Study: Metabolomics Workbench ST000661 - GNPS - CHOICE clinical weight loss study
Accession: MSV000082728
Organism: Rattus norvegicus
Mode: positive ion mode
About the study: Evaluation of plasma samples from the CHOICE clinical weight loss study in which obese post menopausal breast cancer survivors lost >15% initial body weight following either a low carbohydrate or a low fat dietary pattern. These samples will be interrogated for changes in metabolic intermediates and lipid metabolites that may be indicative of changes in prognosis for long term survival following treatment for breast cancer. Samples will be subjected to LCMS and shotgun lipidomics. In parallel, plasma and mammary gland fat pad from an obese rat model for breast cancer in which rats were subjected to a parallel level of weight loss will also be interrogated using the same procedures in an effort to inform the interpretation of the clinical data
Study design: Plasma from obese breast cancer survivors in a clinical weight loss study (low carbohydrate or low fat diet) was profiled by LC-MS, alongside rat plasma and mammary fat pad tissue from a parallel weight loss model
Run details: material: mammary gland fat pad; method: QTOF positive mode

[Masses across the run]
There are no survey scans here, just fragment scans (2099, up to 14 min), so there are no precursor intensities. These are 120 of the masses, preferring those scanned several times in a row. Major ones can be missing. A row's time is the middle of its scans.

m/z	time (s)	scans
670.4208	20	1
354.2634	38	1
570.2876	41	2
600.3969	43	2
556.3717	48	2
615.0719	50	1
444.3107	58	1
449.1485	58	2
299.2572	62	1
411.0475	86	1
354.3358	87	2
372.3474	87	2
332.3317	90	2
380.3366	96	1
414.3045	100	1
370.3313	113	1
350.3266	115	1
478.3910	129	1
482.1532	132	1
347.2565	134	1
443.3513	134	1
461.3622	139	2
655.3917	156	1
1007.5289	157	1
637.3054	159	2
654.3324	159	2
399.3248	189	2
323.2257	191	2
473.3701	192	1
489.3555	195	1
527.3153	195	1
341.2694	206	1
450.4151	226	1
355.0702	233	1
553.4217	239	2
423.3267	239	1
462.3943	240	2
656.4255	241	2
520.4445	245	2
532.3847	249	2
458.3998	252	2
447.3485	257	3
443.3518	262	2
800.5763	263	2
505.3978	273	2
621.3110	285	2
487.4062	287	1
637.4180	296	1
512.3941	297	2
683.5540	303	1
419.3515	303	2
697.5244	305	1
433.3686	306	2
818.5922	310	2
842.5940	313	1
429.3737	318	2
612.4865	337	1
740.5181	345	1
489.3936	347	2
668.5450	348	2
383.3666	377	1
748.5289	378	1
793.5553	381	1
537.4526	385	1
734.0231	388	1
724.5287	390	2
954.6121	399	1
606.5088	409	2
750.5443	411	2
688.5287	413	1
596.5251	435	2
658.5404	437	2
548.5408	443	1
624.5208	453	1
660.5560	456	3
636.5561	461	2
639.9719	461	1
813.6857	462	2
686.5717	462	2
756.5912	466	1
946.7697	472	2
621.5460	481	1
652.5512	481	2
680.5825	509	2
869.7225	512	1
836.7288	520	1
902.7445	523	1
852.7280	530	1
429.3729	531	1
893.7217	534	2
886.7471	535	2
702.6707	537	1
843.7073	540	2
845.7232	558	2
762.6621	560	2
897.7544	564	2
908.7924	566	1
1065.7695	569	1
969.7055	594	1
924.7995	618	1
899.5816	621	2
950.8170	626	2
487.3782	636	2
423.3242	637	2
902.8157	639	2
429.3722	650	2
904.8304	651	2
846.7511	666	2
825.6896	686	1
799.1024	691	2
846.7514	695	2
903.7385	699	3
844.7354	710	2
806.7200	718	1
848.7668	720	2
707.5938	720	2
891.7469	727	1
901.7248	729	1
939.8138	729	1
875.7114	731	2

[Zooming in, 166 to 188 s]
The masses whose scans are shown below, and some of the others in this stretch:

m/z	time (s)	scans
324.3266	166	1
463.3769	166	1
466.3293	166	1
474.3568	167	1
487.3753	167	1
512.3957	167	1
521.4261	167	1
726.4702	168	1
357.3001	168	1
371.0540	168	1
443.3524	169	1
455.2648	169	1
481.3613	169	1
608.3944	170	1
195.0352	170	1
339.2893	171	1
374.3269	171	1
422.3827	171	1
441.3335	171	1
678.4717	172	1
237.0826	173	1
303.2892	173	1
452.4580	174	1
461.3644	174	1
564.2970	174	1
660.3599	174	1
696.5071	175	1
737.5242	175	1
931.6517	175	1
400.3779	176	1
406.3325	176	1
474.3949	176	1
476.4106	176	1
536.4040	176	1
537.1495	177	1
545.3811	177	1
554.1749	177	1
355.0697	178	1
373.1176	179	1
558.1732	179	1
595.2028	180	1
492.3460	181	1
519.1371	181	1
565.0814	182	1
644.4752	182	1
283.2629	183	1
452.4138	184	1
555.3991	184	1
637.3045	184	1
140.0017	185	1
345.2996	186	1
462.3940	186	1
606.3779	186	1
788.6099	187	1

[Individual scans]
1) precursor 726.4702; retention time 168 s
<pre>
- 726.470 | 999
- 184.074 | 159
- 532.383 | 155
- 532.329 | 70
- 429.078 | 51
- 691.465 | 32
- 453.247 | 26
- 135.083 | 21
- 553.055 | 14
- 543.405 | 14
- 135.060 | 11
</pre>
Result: Likely the lipid PS O-33:5 (C39H68NO9P, [M+H]+).

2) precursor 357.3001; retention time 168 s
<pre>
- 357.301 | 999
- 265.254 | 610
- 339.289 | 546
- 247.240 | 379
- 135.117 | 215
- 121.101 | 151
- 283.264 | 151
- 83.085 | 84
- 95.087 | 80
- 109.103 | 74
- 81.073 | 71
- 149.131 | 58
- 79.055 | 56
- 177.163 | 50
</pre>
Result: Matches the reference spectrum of MG 18:1: C21H40O4, ion [M+H]+.
Peak formulas, by exact mass: 79.055 C6H7+; 83.085 C6H11+; 121.101 C9H13+; 135.117 C10H15+; 177.163 C13H21+; 265.254 C18H33O+ loss of C3H8O3; 283.264 C18H35O2+ loss of C3H6O2; 339.289 C21H39O3+ loss of H2O; 357.301 C21H41O4+ (precursor)

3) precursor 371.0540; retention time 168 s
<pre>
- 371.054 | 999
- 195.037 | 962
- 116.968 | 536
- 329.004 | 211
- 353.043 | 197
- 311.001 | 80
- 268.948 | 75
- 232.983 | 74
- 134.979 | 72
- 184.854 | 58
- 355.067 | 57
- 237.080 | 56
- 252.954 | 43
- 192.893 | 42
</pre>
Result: Likely metal adduct ion.

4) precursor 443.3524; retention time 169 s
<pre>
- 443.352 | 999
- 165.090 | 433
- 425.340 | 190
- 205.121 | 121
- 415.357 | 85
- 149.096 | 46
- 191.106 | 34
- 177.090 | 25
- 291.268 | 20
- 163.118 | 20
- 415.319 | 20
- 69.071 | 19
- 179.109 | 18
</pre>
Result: The ion is C29H47O3+.
Peak formulas, by exact mass: 69.071 C5H9+; 149.096 C10H13O+; 165.090 C10H13O2+; 177.090 C11H13O2+; 191.106 C12H15O2+; 205.121 C13H17O2+; 291.268 C20H35O+; 415.319 C27H43O3+ loss of C2H4; 415.357 C28H47O2+ loss of CO; 425.340 C29H45O2+ loss of H2O; 443.352 C29H47O3+ (precursor)

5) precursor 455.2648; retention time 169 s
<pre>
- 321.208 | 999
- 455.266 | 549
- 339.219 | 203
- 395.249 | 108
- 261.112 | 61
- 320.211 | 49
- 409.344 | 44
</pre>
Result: Formula candidates: C25H35N4O4+ 0.17.

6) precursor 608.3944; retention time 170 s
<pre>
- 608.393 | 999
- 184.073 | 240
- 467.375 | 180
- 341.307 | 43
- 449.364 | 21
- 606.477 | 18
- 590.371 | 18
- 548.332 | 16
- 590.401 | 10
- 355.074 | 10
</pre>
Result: The ion is C30H59NO9P+.
Peak formulas, by exact mass: 184.073 C5H15NO4P+; 341.307 C21H41O3+; 449.364 C28H49O4+; 467.375 C28H51O5+; 548.332 C27H51NO8P+ loss of C3H8O; 608.393 C30H59NO9P+ (precursor)

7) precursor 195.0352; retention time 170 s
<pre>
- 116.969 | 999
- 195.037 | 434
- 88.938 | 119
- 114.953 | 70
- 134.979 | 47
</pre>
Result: Likely inorganic or metal-containing ion.

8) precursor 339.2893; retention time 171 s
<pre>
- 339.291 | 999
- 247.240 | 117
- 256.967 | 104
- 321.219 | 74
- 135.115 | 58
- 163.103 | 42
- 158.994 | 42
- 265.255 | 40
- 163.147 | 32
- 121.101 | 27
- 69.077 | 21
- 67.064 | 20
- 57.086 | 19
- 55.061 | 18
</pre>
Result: Appears at about the same time as scan 2, and together they fit one molecule, C21H40O4, as [M+H]+ there and [M+H-H2O]+ here. That would make the ion C21H39O3+.

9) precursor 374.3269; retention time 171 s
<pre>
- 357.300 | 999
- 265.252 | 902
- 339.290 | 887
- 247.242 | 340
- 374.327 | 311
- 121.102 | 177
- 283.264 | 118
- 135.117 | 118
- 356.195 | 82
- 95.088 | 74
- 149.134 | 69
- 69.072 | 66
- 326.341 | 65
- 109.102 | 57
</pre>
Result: Appears at about the same time as scan 2, and the two masses fit one molecule, C21H40O4, as [M+H]+ there and [M+NH4]+ here. Lipid MG 18:1 (C21H40O4, [M+NH4]+); chains and positions are not fixed.
Peak formulas, by exact mass: 109.102 C8H13+; 121.102 C9H13+; 135.117 C10H15+; 247.242 C18H31+; 265.252 C18H33O+; 283.264 C18H35O2+ loss of C3H9NO2; 339.290 C21H39O3+ loss of H2O + NH3; 357.300 C21H41O4+ loss of NH3; 374.327 C21H44NO4+ (precursor)

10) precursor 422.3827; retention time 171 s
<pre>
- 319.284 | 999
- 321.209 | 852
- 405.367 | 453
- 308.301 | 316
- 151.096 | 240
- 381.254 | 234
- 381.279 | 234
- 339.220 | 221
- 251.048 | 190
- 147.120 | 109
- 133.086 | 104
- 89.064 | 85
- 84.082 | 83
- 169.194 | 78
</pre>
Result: The ion is C23H52NO5+. A better scan would help confirm this.

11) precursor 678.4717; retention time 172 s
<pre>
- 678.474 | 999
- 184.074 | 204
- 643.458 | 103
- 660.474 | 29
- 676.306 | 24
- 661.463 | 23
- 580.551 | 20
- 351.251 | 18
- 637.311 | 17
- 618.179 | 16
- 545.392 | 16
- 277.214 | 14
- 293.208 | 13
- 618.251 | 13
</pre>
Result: Tentatively the lipid PC 27:1;O (C35H68NO9P, [M+H]+). A better scan would help confirm this.
Peak formulas, by exact mass: 184.074 C5H15NO4P+; 351.251 C21H35O4+; 643.458 C35H66NO7P+•; 678.474 C35H69NO9P+ (precursor)

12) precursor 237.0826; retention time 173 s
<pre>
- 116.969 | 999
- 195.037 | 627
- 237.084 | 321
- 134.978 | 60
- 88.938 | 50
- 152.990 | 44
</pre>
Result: Likely inorganic or metal-containing ion.

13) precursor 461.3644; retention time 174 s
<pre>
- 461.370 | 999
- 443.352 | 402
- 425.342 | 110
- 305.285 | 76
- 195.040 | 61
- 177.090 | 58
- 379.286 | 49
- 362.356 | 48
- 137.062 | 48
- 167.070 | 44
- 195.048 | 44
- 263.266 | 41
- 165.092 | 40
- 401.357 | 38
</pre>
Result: Neutral losses: 2 H2O to 425.342.

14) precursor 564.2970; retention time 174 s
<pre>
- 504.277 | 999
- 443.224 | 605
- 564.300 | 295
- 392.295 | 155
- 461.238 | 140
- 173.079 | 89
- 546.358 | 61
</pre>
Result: Formula candidates: C28H47NNaO7S+ 0.29. Neutral losses: C2H4O2 to 504.277.

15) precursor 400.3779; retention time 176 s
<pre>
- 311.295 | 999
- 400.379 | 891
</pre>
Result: The ion is C24H50NO3+.
Peak formulas, by exact mass: 311.295 C20H39O2+ loss of C4H11NO; 400.379 C24H50NO3+ (precursor)

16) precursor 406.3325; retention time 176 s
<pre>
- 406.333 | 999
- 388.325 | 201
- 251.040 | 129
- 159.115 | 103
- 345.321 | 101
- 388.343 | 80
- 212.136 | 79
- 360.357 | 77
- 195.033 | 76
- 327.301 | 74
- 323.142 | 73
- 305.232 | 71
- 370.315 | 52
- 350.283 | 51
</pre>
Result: Ion formula probably C25H44NO3+. A better scan would help confirm this.

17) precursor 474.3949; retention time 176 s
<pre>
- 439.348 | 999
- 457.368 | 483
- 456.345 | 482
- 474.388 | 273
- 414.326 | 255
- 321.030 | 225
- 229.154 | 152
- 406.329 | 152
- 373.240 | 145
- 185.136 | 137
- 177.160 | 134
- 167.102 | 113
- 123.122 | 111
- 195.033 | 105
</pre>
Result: Ion formula probably C30H52NO3+.

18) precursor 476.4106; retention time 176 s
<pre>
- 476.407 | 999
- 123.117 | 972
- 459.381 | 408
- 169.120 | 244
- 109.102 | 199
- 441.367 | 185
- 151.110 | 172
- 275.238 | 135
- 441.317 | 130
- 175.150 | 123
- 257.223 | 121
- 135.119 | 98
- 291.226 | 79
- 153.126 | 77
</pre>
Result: The ion is C30H54NO3+.
Peak formulas, by exact mass: 109.102 C8H13+; 123.117 C9H15+; 175.150 C13H19+; 275.238 C19H31O+; 459.381 C30H51O3+ loss of NH3; 476.407 C30H54NO3+ (precursor)

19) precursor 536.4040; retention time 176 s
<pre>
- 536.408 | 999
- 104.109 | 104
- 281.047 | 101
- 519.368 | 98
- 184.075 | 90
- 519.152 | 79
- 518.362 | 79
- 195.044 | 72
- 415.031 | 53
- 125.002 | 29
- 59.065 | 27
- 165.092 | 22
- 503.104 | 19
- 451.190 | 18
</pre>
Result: The ion is C28H59NO6P+. A better scan would help confirm this.

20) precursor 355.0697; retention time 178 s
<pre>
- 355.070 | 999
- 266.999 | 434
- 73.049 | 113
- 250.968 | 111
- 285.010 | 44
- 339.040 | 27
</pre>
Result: Likely siloxane background ion.

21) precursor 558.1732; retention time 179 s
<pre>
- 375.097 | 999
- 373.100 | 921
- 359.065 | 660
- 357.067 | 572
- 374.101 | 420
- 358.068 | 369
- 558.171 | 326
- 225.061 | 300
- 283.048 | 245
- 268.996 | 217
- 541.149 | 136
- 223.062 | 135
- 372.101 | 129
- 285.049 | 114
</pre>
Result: Formula candidates: C27H32N3O6S2+ 0.14. Neutral losses: NH3 to 541.149.

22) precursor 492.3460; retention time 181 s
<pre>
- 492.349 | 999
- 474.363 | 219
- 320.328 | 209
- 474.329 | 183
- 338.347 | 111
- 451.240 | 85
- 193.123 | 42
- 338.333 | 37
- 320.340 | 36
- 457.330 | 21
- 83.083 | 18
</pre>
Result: Ion formula probably C25H51NO6P+.

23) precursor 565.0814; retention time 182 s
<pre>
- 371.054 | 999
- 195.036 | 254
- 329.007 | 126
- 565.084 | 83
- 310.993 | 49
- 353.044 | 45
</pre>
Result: Formula candidates: C27H22N2O8PS+ 0.10.

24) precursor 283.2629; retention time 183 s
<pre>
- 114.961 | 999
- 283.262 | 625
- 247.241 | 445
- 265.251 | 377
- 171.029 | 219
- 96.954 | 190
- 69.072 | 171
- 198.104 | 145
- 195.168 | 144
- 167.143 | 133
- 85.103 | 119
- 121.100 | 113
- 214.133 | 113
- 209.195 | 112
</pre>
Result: Likely formula C18H34O2 ([M+H]+, ion C18H35O2+). Much of the strong signal is not assigned to this ion.

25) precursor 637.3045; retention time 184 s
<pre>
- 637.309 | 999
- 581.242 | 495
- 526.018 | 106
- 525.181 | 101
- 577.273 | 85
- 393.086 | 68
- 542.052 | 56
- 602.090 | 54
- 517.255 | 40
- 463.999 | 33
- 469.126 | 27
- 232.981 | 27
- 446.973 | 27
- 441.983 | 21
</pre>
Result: Ion formula probably C33H51O8P2+. This ion alone may not settle the call.
Peak formulas, by exact mass: 393.086 C15H23O8P2+; 517.255 C32H38O4P+; 525.181 C25H35O8P2+; 581.242 C29H43O8P2+ loss of C4H8; 637.309 C33H51O8P2+ (precursor)

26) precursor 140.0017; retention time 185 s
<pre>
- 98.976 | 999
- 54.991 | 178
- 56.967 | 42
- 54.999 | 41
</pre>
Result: Likely inorganic or metal-containing ion.

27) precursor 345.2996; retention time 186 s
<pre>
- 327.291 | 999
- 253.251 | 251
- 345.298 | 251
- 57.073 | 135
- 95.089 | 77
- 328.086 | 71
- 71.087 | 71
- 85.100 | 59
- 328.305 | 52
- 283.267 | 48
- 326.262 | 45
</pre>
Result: Tentatively the lipid MG 17:0 (C20H40O4, [M+H]+). A better scan would help confirm this.
Peak formulas, by exact mass: 253.251 C17H33O+ loss of C3H8O3; 327.291 C20H39O3+ loss of H2O; 345.298 C20H41O4+ (precursor)

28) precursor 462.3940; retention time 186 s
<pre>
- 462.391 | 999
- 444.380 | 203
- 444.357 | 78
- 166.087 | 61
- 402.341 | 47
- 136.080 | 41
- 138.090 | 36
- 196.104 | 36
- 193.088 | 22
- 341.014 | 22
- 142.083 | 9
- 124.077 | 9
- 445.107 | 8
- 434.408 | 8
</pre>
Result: Ion formula probably C29H52NO3+. A better scan would help confirm this.

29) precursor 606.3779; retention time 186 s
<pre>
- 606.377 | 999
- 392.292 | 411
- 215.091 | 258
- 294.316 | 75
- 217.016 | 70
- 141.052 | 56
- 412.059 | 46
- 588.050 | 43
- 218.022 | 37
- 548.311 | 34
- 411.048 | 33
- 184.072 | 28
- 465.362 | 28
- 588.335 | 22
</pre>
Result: Formula candidates: C37H52NO6+ 0.19.

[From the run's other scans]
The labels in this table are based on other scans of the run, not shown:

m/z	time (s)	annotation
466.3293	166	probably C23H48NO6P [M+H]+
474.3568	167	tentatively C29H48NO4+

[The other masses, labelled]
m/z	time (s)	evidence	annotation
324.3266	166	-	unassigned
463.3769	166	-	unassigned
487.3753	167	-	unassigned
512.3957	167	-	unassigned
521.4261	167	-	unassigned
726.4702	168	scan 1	likely PS O-33:5, C39H68NO9P [M+H]+
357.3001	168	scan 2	putatively MG 18:1, C21H40O4 [M+H]+
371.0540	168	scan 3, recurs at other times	probably a metal adduct ion (perhaps background, or a peak's tail)
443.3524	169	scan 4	C29H47O3+
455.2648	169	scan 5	unassigned
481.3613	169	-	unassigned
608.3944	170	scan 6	C30H59NO9P+
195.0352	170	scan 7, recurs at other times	probably an inorganic or metal-containing ion (perhaps background, or a peak's tail)
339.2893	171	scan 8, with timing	probably [M+H-H2O]+ of the molecule that gives 357.3001 (putatively MG 18:1)
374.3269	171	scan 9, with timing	probably [M+NH4]+ of the molecule that gives 357.3001 (putatively MG 18:1)
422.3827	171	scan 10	probably C23H52NO5+
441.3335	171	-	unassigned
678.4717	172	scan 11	tentatively PC 27:1;O, C35H68NO9P [M+H]+
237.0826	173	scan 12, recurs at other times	probably an inorganic or metal-containing ion (perhaps background, or a peak's tail)
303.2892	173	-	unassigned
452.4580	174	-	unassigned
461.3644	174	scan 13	unassigned
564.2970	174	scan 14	unassigned
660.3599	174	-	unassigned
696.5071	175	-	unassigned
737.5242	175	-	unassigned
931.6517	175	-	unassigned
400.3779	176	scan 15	C24H50NO3+
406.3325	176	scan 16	tentatively C25H44NO3+
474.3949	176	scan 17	tentatively C30H52NO3+
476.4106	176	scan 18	C30H54NO3+
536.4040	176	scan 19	probably C28H59NO6P+
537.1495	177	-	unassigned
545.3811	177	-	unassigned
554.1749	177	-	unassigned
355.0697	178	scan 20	probably a siloxane background ion
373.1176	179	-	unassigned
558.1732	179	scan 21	unassigned
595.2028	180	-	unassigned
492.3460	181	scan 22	tentatively C25H51NO6P+
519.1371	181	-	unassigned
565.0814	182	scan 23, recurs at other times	unassigned (perhaps background, or a peak's tail)
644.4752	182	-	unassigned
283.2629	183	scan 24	probably C18H34O2 [M+H]+ (the spectrum may be mixed)
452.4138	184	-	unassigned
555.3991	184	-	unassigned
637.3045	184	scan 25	tentatively C33H51O8P2+
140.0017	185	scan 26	probably an inorganic or metal-containing ion
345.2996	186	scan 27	tentatively MG 17:0, C20H40O4 [M+H]+
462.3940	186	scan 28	tentatively C29H52NO3+
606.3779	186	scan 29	unassigned
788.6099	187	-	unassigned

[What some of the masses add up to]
- At 168 s, 3 masses probably come from one molecule, putatively MG 18:1 (C21H40O4): 357.3001 [M+H]+, 374.3269 [M+NH4]+ and 339.2893 [M+H-H2O]+.